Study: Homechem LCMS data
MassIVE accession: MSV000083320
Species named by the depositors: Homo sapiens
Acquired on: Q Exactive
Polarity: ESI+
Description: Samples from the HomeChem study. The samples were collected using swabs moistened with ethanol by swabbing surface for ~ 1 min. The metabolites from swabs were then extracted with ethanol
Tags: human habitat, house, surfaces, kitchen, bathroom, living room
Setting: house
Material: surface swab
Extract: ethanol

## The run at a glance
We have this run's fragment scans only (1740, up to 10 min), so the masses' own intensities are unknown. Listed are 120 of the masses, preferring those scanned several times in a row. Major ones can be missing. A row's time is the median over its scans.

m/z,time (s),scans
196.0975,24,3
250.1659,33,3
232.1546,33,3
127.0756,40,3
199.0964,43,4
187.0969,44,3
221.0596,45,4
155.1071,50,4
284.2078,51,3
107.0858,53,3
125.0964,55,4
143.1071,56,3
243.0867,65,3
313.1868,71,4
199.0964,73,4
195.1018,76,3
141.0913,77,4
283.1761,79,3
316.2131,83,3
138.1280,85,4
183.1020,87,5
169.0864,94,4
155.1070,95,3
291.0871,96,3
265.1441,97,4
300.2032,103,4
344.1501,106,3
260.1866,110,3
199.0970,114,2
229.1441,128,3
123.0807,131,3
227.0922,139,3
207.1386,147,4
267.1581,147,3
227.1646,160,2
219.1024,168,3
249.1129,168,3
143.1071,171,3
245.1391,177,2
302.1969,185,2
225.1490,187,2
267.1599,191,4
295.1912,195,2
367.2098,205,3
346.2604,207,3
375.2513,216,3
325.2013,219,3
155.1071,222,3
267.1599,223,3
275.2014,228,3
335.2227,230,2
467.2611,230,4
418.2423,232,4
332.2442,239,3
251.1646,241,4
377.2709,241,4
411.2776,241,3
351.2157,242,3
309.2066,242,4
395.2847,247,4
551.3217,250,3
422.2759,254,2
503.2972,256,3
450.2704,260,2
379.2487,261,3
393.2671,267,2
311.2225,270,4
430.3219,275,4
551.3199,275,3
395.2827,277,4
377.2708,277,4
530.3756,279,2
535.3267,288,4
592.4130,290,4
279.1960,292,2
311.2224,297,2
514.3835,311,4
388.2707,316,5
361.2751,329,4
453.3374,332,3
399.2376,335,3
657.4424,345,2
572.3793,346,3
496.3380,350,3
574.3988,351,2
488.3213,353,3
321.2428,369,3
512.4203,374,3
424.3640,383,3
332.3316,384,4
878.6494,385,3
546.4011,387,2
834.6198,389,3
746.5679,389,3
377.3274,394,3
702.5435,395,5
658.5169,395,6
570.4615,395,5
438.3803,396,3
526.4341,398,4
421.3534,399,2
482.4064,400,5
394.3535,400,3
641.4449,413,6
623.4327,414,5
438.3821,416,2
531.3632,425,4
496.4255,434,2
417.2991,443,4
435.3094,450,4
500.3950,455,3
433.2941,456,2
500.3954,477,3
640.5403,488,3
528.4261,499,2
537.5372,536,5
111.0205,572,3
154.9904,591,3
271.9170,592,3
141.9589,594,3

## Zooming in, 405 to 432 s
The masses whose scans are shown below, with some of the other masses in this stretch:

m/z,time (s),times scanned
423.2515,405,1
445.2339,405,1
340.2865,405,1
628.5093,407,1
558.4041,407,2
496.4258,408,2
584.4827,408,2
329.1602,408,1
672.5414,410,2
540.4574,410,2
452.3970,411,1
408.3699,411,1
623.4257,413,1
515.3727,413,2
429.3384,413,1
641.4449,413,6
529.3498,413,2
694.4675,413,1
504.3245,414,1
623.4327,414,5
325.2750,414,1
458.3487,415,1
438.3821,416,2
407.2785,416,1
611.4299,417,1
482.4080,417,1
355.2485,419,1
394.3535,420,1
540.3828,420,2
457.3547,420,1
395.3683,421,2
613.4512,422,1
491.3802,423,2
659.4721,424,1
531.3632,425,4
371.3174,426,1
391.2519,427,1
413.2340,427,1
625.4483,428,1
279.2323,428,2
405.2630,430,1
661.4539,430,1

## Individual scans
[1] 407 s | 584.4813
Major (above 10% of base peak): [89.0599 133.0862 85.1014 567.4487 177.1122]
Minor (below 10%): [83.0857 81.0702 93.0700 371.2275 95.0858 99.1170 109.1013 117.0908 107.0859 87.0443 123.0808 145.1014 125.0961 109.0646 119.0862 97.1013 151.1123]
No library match. No confident formula. Fragments with one fitting formula: 95.0858 C7H11+, 93.0700 C7H9+, 89.0599 C4H9O2+, 85.1014 C6H13+, 83.0857 C6H11+, 81.0702 C6H9+.

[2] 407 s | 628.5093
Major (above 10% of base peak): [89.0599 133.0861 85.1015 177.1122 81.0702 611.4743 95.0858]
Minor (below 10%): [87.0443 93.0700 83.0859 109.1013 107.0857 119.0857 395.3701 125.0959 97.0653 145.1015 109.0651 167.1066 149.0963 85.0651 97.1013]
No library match. No confident formula. Fragments with one fitting formula: 145.1015 C11H13+, 119.0857 C9H11+, 109.1013 C8H13+, 109.0651 C7H9O+, 107.0857 C8H11+, 97.0653 C6H9O+, 95.0858 C7H11+, 93.0700 C7H9+, 89.0599 C4H9O2+, 87.0443 C4H7O2+, 85.1015 C6H13+, 83.0859 C6H11+, 81.0702 C6H9+.

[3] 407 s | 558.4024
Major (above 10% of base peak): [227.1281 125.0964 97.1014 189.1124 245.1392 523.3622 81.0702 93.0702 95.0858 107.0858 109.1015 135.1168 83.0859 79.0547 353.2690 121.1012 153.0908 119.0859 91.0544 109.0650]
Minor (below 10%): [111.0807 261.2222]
Ion formula probably C30H56NO8+.
Assigned peaks: 79.0547 C6H7+; 81.0702 C6H9+; 83.0859 C6H11+; 91.0544 C7H7+; 93.0702 C7H9+; 95.0858 C7H11+; 97.1014 C7H13+; 107.0858 C8H11+; 109.0650 C7H9O+; 109.1015 C8H13+; 111.0807 C7H11O+; 119.0859 C9H11+; 135.1168 C10H15+; 153.0908 C9H13O2+; 189.1124 C9H17O4+; 227.1281 C12H19O4+; 245.1392 C12H21O5+; 261.2222 C18H29O+; 353.2690 C21H37O4+; 523.3622 C30H51O7+ loss of H2O + NH3

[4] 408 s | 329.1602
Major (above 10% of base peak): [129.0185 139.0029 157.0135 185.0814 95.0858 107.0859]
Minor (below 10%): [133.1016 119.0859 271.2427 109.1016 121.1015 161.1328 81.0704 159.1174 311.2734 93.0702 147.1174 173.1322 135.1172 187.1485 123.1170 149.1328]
C16H25O7+; most likely C16H24O7 as [M+H]+. No structure assigned. Confidence 0.70.
Assigned peaks: 81.0704 C6H9+; 93.0702 C7H9+; 95.0858 C7H11+; 107.0859 C8H11+; 109.1016 C8H13+; 119.0859 C9H11+; 123.1170 C9H15+; 129.0185 C5H5O4+; 133.1016 C10H13+; 135.1172 C10H15+; 147.1174 C11H15+; 149.1328 C11H17+; 157.0135 C6H5O5+; 159.1174 C12H15+; 161.1328 C12H17+; 173.1322 C13H17+; 185.0814 C9H13O4+; 187.1485 C14H19+

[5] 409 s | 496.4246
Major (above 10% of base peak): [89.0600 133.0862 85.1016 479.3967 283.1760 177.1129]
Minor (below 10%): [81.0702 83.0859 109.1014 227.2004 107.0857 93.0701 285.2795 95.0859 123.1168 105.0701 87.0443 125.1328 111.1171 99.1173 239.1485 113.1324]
C26H58NO7+; most likely C26H54O7 as [M+NH4]+. No structure assigned. This scan alone may not settle the call. Confidence 0.88.
Chance of each structure for C26H54O7 [M+NH4]+: 3,6,9,12,15,18-Hexaoxadotriacontan-1-ol, CCCCCCCCCCCCCCOCCOCCOCCOCCOCCOCCO 0.33; something else 0.67
Assigned peaks: 81.0702 C6H9+; 83.0859 C6H11+; 85.1016 C6H13+; 107.0857 C8H11+; 109.1014 C8H13+; 227.2004 C14H27O2+; 283.1760 C12H27O7+; 479.3967 C26H55O7+ loss of NH3

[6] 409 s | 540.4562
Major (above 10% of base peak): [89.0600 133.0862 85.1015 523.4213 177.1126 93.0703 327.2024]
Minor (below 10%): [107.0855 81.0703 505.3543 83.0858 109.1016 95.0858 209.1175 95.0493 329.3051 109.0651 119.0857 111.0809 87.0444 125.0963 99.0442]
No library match. No confident formula. Fragments with one fitting formula: 133.0862 C6H13O3+, 109.1016 C8H13+, 107.0855 C8H11+, 95.0858 C7H11+, 93.0703 C7H9+, 89.0600 C4H9O2+, 85.1015 C6H13+, 83.0858 C6H11+, 81.0703 C6H9+.

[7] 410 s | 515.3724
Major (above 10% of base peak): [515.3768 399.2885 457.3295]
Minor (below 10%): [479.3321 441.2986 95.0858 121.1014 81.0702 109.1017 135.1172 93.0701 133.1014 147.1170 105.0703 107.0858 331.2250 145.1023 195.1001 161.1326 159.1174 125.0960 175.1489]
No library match. Ranked ion formulas (unconfirmed): C30H52NaO5+, score 0.10. Fragments with one fitting formula: 147.1170 C11H15+, 145.1023 C11H13+, 135.1172 C10H15+, 133.1014 C10H13+, 109.1017 C8H13+, 107.0858 C8H11+, 105.0703 C8H9+, 95.0858 C7H11+, 93.0701 C7H9+, 81.0702 C6H9+.

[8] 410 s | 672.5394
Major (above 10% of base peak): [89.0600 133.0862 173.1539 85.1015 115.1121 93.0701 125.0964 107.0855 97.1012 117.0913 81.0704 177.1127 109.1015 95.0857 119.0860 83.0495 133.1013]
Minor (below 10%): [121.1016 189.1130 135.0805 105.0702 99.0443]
Ion formula probably C38H74NO8+. This spectrum alone may not be enough to confirm it. Confidence 0.53.
Chance of each structure for C38H70O8 [M+NH4]+: CCCCCCCCCCCCCCCCCCc1ccc(OCCOCCOCCOCCOCCOCCOCCO)cc1 0.10; something else 0.90
Assigned peaks: 81.0704 C6H9+; 83.0495 C5H7O+; 85.1015 C6H13+; 93.0701 C7H9+; 95.0857 C7H11+; 97.1012 C7H13+; 99.0443 C5H7O2+; 105.0702 C8H9+; 107.0855 C8H11+; 109.1015 C8H13+; 115.1121 C7H15O+; 117.0913 C6H13O2+; 119.0860 C9H11+; 133.1013 C10H13+; 173.1539 C10H21O2+; 189.1130 C9H17O4+

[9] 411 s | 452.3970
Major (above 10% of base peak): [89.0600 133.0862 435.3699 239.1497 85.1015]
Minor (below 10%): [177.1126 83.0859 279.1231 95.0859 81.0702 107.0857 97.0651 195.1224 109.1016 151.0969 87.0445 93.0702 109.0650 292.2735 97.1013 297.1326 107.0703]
Tentatively CCCCCCCCCCCCCCOCCOCCOCCOCCOCCO or a related isomer (C24H50O6, [M+NH4]+). Confidence 0.52. Likely class: Organooxygen compounds.
Chance of each structure for C24H50O6 [M+NH4]+: CCCCCCCCCCCCCCOCCOCCOCCOCCOCCO 0.22; something else 0.78
Assigned peaks: 81.0702 C6H9+; 83.0859 C6H11+; 85.1015 C6H13+; 95.0859 C7H11+; 97.0651 C6H9O+; 107.0857 C8H11+; 109.1016 C8H13+; 195.1224 C8H19O5+; 239.1497 C10H23O6+; 435.3699 C24H51O6+ loss of NH3

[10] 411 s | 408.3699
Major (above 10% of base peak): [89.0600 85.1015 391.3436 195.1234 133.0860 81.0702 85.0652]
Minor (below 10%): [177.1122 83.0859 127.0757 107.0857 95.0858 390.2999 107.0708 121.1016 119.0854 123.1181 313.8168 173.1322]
Tentatively 2-[2-[2-(2-tetradecoxyethoxy)ethoxy]ethoxy]ethanol, CCCCCCCCCCCCCCOCCOCCOCCOCCO or a related isomer (C22H46O5, [M+NH4]+). Confidence 0.66.
Assigned peaks: 81.0702 C6H9+; 83.0859 C6H11+; 85.0652 C5H9O+; 85.1015 C6H13+; 95.0858 C7H11+; 107.0708 C4H11O3+; 107.0857 C8H11+; 119.0854 C9H11+; 123.1181 C9H15+; 127.0757 C7H11O2+; 173.1322 C13H17+; 195.1234 C8H19O5+; 391.3436 C22H47O5+ loss of NH3

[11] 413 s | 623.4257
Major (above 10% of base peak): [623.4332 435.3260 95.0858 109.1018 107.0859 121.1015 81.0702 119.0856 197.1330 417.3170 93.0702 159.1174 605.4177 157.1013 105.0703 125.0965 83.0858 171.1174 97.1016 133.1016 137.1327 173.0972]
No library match. No confident formula. Fragments with one fitting formula: 171.1174 C13H15+, 159.1174 C12H15+, 157.1013 C12H13+, 137.1327 C10H17+, 133.1016 C10H13+, 119.0856 C9H11+, 109.1018 C8H13+, 107.0859 C8H11+, 105.0703 C8H9+, 97.1016 C7H13+, 95.0858 C7H11+, 93.0702 C7H9+, 83.0858 C6H11+, 81.0702 C6H9+.

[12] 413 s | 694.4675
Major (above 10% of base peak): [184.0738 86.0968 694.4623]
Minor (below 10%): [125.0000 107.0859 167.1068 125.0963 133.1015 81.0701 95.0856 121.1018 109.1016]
The ion is C35H69NO10P+. Confidence 0.99.
Assigned peaks: 86.0968 C5H12N+; 107.0859 C8H11+; 125.0000 C2H6O4P+; 184.0738 C5H15NO4P+; 694.4623 precursor

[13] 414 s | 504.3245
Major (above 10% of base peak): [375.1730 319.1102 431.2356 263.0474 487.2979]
[M+NH4]+ of C29H43O4P; best candidate, uncertain: CC(C)(C)c1cc2c(c(C(C)(C)C)c1)OP(=O)(O)Oc1c(cc(C(C)(C)C)cc1C(C)(C)C)C2. Confidence 0.63.
Chance of each structure for C29H43O4P [M+NH4]+: CC(C)(C)c1cc2c(c(C(C)(C)C)c1)OP(=O)(O)Oc1c(cc(C(C)(C)C)cc1C(C)(C)C)C2 0.63; something else 0.37
Assigned peaks: 263.0474 C13H12O4P+; 319.1102 C17H20O4P+; 375.1730 C21H28O4P+; 431.2356 C25H36O4P+ loss of C4H11N; 487.2979 C29H44O4P+ loss of NH3

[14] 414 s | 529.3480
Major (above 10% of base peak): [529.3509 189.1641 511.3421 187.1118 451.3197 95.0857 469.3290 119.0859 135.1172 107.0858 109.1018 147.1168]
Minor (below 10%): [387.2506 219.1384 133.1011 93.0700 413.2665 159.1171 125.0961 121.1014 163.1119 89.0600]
Ion formula probably C30H50NaO6+. This scan alone may not settle the call. Confidence 0.82.
Assigned peaks: 93.0700 C7H9+; 95.0857 C7H11+; 107.0858 C8H11+; 109.1018 C8H13+; 119.0859 C9H11+; 133.1011 C10H13+; 135.1172 C10H15+; 147.1168 C11H15+; 159.1171 C12H15+; 163.1119 C11H15O+; 187.1118 C13H15O+; 189.1641 C14H21+; 219.1384 C14H19O2+; 387.2506 C22H36NaO4+; 413.2665 C24H38NaO4+; 469.3290 C28H46NaO4+ loss of C2H4O2; 511.3421 C30H48NaO5+ loss of H2O; 529.3509 precursor

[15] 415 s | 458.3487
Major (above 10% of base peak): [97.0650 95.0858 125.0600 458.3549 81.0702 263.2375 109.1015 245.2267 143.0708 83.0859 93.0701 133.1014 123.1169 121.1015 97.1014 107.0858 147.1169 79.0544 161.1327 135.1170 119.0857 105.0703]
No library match. Ranked ion formulas (unconfirmed): C25H48NO6+, score 0.85. Assuming C25H48NO6+: assigned ions: 263.2375 C18H31O+, 245.2267 C18H29+, 161.1327 C12H17+, 147.1169 C11H15+, 143.0708 C7H11O3+, 135.1170 C10H15+, 133.1014 C10H13+, 125.0600 C7H9O2+, 123.1169 C9H15+, 119.0857 C9H11+, 109.1015 C8H13+, 107.0858 C8H11+, 105.0703 C8H9+, 97.1014 C7H13+, 97.0650 C6H9O+, 95.0858 C7H11+, 93.0701 C7H9+, 83.0859 C6H11+, 81.0702 C6H9+, 79.0544 C6H7+.

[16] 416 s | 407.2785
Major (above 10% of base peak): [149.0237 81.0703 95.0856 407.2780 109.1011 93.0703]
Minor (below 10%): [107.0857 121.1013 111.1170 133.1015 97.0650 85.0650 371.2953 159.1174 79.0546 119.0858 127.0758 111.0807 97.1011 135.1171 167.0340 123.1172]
C24H39O5+; most likely C24H38O5 as [M+H]+. No structure assigned. Confidence 0.92.
Assigned peaks: 79.0546 C6H7+; 81.0703 C6H9+; 85.0650 C5H9O+; 93.0703 C7H9+; 95.0856 C7H11+; 97.0650 C6H9O+; 97.1011 C7H13+; 107.0857 C8H11+; 109.1011 C8H13+; 111.0807 C7H11O+; 111.1170 C8H15+; 119.0858 C9H11+; 123.1172 C9H15+; 127.0758 C7H11O2+; 133.1015 C10H13+; 135.1171 C10H15+; 149.0237 C8H5O3+; 159.1174 C12H15+; 167.0340 C8H7O4+; 407.2780 precursor

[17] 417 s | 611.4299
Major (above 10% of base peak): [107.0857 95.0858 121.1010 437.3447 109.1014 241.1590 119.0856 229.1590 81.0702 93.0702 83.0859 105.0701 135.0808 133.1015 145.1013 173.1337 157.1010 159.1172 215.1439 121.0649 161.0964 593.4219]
The ion is C38H59O6+. Confidence 0.93.
Assigned peaks: 81.0702 C6H9+; 83.0859 C6H11+; 93.0702 C7H9+; 95.0858 C7H11+; 105.0701 C8H9+; 107.0857 C8H11+; 109.1014 C8H13+; 119.0856 C9H11+; 121.0649 C8H9O+; 133.1015 C10H13+; 145.1013 C11H13+; 157.1010 C12H13+; 159.1172 C12H15+; 161.0964 C11H13O+; 173.1337 C13H17+; 215.1439 C15H19O+; 229.1590 C16H21O+; 241.1590 C17H21O+; 437.3447 C30H45O2+; 593.4219 C38H57O5+ loss of H2O

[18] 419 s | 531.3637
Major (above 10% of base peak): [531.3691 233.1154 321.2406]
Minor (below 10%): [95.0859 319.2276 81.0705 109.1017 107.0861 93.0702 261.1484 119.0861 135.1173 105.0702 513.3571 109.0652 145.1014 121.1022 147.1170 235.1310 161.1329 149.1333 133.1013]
Ion formula probably C30H52NaO6+. This scan alone may not settle the call. Confidence 0.86.
Assigned peaks: 81.0705 C6H9+; 93.0702 C7H9+; 95.0859 C7H11+; 105.0702 C8H9+; 107.0861 C8H11+; 109.0652 C7H9O+; 109.1017 C8H13+; 119.0861 C9H11+; 133.1013 C10H13+; 135.1173 C10H15+; 145.1014 C11H13+; 147.1170 C11H15+; 149.1333 C11H17+; 161.1329 C12H17+; 233.1154 C12H18NaO3+; 235.1310 C12H20NaO3+; 261.1484 C16H21O3+; 319.2276 C20H31O3+; 321.2406 C18H34NaO3+; 513.3571 C30H50NaO5+ loss of H2O; 531.3691 precursor

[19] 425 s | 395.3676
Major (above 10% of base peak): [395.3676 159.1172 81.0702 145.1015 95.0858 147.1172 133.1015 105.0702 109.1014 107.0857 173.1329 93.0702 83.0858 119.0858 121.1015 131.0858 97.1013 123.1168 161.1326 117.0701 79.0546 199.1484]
C29H47+; most likely C29H50O2 as [M+H-2H2O]+. No structure assigned. Confidence 0.85.
Assigned peaks: 79.0546 C6H7+; 81.0702 C6H9+; 83.0858 C6H11+; 93.0702 C7H9+; 95.0858 C7H11+; 97.1013 C7H13+; 105.0702 C8H9+; 107.0857 C8H11+; 109.1014 C8H13+; 117.0701 C9H9+; 119.0858 C9H11+; 123.1168 C9H15+; 131.0858 C10H11+; 133.1015 C10H13+; 145.1015 C11H13+; 147.1172 C11H15+; 159.1172 C12H15+; 161.1326 C12H17+; 173.1329 C13H17+; 199.1484 C15H19+; 395.3676 precursor

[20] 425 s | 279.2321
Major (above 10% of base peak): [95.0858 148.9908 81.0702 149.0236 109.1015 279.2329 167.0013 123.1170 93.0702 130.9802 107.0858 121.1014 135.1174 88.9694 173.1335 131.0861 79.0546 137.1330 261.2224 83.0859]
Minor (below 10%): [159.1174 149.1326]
Likely the lipid FA 18:3 (C18H30O2, [M+H]+). Confidence 0.80.
Assigned peaks: 79.0546 C6H7+; 81.0702 C6H9+; 83.0859 C6H11+; 93.0702 C7H9+; 95.0858 C7H11+; 107.0858 C8H11+; 109.1015 C8H13+; 123.1170 C9H15+; 131.0861 C10H11+; 135.1174 C10H15+; 137.1330 C10H17+; 149.1326 C11H17+; 261.2224 C18H29O+ loss of H2O; 279.2329 precursor

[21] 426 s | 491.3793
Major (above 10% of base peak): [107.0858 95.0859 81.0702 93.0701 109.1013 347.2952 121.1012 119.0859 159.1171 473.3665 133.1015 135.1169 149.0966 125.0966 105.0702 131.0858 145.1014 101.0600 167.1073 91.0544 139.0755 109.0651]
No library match. Ranked ion formulas (unconfirmed): C29H52N2O2P+, score 0.16. Fragments with one fitting formula: 159.1171 C12H15+, 149.0966 C10H13O+, 145.1014 C11H13+, 135.1169 C10H15+, 133.1015 C10H13+, 131.0858 C10H11+, 119.0859 C9H11+, 109.1013 C8H13+, 109.0651 C7H9O+, 107.0858 C8H11+, 105.0702 C8H9+, 101.0600 C5H9O2+, 95.0859 C7H11+, 93.0701 C7H9+, 91.0544 C7H7+, 81.0702 C6H9+.

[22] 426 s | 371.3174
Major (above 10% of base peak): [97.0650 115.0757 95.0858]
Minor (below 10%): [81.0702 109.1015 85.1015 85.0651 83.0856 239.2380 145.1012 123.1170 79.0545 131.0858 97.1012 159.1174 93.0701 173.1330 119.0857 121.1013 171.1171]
Ion formula probably C22H43O4+. Another ion of the same compound would help confirm this. Confidence 0.85.
Assigned peaks: 81.0702 C6H9+; 83.0856 C6H11+; 85.0651 C5H9O+; 85.1015 C6H13+; 95.0858 C7H11+; 97.0650 C6H9O+; 109.1015 C8H13+; 115.0757 C6H11O2+; 123.1170 C9H15+; 145.1012 C11H13+; 239.2380 C16H31O+

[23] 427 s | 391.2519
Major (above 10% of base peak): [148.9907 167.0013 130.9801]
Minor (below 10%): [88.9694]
C20H39O5S+; most likely C20H38O5S as [M+H]+. No structure assigned. Confidence 0.88.
Chance of each structure for C20H38O5S [M+H]+: CCCCC(CC)COC(=O)CS(=O)CC(=O)OCC(CC)CCCC (in silico) 0.13; bis(2-ethylhexyl) 2-hydroxysulfanylbutanedioate, CCCCC(CC)COC(=O)CC(SO)C(=O)OCC(CC)CCCC 0.04; something else 0.83
Assigned peaks: 88.9694 C2HO2S+; 130.9801 C4H3O3S+; 148.9907 C4H5O4S+; 167.0013 C4H7O5S+

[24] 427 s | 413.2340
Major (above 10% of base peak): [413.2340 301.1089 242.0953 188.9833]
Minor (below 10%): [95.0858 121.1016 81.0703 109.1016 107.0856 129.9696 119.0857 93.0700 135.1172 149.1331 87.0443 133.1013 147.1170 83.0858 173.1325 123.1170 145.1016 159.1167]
Comes out with scan 23, and the two masses fit one molecule, C20H38O5S, as [M+H]+ there and [M+Na]+ here. The ion is then C20H38NaO5S+.
Assigned peaks: 81.0703 C6H9+; 83.0858 C6H11+; 87.0443 C4H7O2+; 93.0700 C7H9+; 95.0858 C7H11+; 107.0856 C8H11+; 109.1016 C8H13+; 119.0857 C9H11+; 123.1170 C9H15+; 133.1013 C10H13+; 135.1172 C10H15+; 145.1016 C11H13+; 147.1170 C11H15+; 149.1331 C11H17+; 159.1167 C12H15+; 173.1325 C13H17+; 188.9833 C4H6NaO5S+; 301.1089 C12H22NaO5S+; 413.2340 precursor

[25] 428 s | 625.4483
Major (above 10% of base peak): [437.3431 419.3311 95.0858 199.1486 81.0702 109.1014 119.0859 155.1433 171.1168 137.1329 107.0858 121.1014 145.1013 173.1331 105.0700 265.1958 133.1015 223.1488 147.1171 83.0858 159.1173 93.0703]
The ion is C39H61O6+. Confidence 0.93.
Assigned peaks: 81.0702 C6H9+; 83.0858 C6H11+; 93.0703 C7H9+; 95.0858 C7H11+; 105.0700 C8H9+; 107.0858 C8H11+; 109.1014 C8H13+; 119.0859 C9H11+; 133.1015 C10H13+; 137.1329 C10H17+; 145.1013 C11H13+; 147.1171 C11H15+; 155.1433 C10H19O+; 159.1173 C12H15+; 171.1168 C13H15+; 173.1331 C13H17+; 199.1486 C15H19+; 223.1488 C17H19+; 265.1958 C20H25+; 419.3311 C30H43O+; 437.3431 C30H45O2+

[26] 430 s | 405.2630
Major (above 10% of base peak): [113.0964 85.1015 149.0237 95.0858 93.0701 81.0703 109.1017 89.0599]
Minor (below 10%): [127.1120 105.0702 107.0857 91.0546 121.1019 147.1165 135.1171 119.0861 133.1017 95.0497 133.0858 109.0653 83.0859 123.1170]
C24H37O5+; most likely C24H36O5 as [M+H]+. No structure assigned. This scan alone may not settle the call. Confidence 0.84.
Assigned peaks: 81.0703 C6H9+; 83.0859 C6H11+; 85.1015 C6H13+; 91.0546 C7H7+; 93.0701 C7H9+; 95.0497 C6H7O+; 95.0858 C7H11+; 105.0702 C8H9+; 107.0857 C8H11+; 109.0653 C7H9O+; 109.1017 C8H13+; 113.0964 C7H13O+; 119.0861 C9H11+; 123.1170 C9H15+; 127.1120 C8H15O+; 133.1017 C10H13+; 135.1171 C10H15+; 147.1165 C11H15+; 149.0237 C8H5O3+

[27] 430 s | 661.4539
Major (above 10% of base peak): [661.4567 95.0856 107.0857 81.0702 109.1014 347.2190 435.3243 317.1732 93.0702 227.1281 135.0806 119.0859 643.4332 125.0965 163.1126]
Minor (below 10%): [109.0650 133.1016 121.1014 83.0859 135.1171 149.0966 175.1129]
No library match. No confident formula. Fragments with one fitting formula: 163.1126 C11H15O+, 149.0966 C10H13O+, 135.1171 C10H15+, 133.1016 C10H13+, 119.0859 C9H11+, 109.1014 C8H13+, 109.0650 C7H9O+, 107.0857 C8H11+, 95.0856 C7H11+, 93.0702 C7H9+, 83.0859 C6H11+, 81.0702 C6H9+.

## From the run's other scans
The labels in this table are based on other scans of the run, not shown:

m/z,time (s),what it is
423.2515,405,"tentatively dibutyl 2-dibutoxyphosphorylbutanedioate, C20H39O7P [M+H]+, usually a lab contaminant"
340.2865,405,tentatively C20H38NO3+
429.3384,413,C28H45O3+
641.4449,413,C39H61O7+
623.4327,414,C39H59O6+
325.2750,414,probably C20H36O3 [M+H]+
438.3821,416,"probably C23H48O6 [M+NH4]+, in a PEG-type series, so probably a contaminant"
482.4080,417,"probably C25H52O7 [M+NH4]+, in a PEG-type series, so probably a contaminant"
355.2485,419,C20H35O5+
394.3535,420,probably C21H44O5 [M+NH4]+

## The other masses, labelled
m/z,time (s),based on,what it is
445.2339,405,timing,"probably [M+Na]+ of the molecule that gives 423.2515 (tentatively dibutyl 2-dibutoxyphosphorylbutanedioate), usually a lab contaminant"
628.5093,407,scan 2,not assigned
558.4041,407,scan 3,tentatively C30H56NO8+
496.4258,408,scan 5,probably C26H54O7 [M+NH4]+
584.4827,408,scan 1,not assigned
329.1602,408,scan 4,probably C16H24O7 [M+H]+
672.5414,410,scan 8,tentatively C38H74NO8+
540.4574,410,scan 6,not assigned
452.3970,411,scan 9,"tentatively CCCCCCCCCCCCCCOCCOCCOCCOCCOCCO or an isomer, C24H50O6 [M+NH4]+, usually a lab contaminant"
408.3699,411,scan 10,"tentatively 2-[2-[2-(2-tetradecoxyethoxy)ethoxy]ethoxy]ethanol or an isomer, C22H46O5 [M+NH4]+, usually a lab contaminant"
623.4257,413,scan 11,not assigned
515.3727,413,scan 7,not assigned
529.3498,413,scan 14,tentatively C30H50NaO6+
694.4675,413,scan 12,C35H69NO10P+
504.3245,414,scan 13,"tentatively CC(C)(C)c1cc2c(c(C(C)(C)C)c1)OP(=O)(O)Oc1c(cc(C(C)(C)C)cc1C(C)(C)C)C2, C29H43O4P [M+NH4]+, usually a lab contaminant"
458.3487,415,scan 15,not assigned
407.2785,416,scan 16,probably C24H38O5 [M+H]+
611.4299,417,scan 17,C38H59O6+
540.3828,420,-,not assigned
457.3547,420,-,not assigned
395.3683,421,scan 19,probably C29H50O2 [M+H-2H2O]+
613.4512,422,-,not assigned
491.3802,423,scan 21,not assigned
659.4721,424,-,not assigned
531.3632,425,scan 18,tentatively C30H52NaO6+
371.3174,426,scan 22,tentatively C22H43O4+
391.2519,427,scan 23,probably C20H38O5S [M+H]+
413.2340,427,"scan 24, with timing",probably [M+Na]+ of the molecule that gives 391.2519 (C20H38O5S)
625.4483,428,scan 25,C39H61O6+
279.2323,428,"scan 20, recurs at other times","likely FA 18:3, C18H30O2 [M+H]+ (perhaps background, or a peak's tail)"
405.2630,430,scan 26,probably C24H36O5 [M+H]+
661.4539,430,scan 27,not assigned

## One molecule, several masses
- At 405 s, 2 masses probably come from one molecule, tentatively dibutyl 2-dibutoxyphosphorylbutanedioate (C20H39O7P), usually a lab contaminant: 423.2515 [M+H]+ and 445.2339 [M+Na]+.
- At 427 s, 2 masses probably come from one molecule, C20H38O5S: 391.2519 [M+H]+ and 413.2340 [M+Na]+.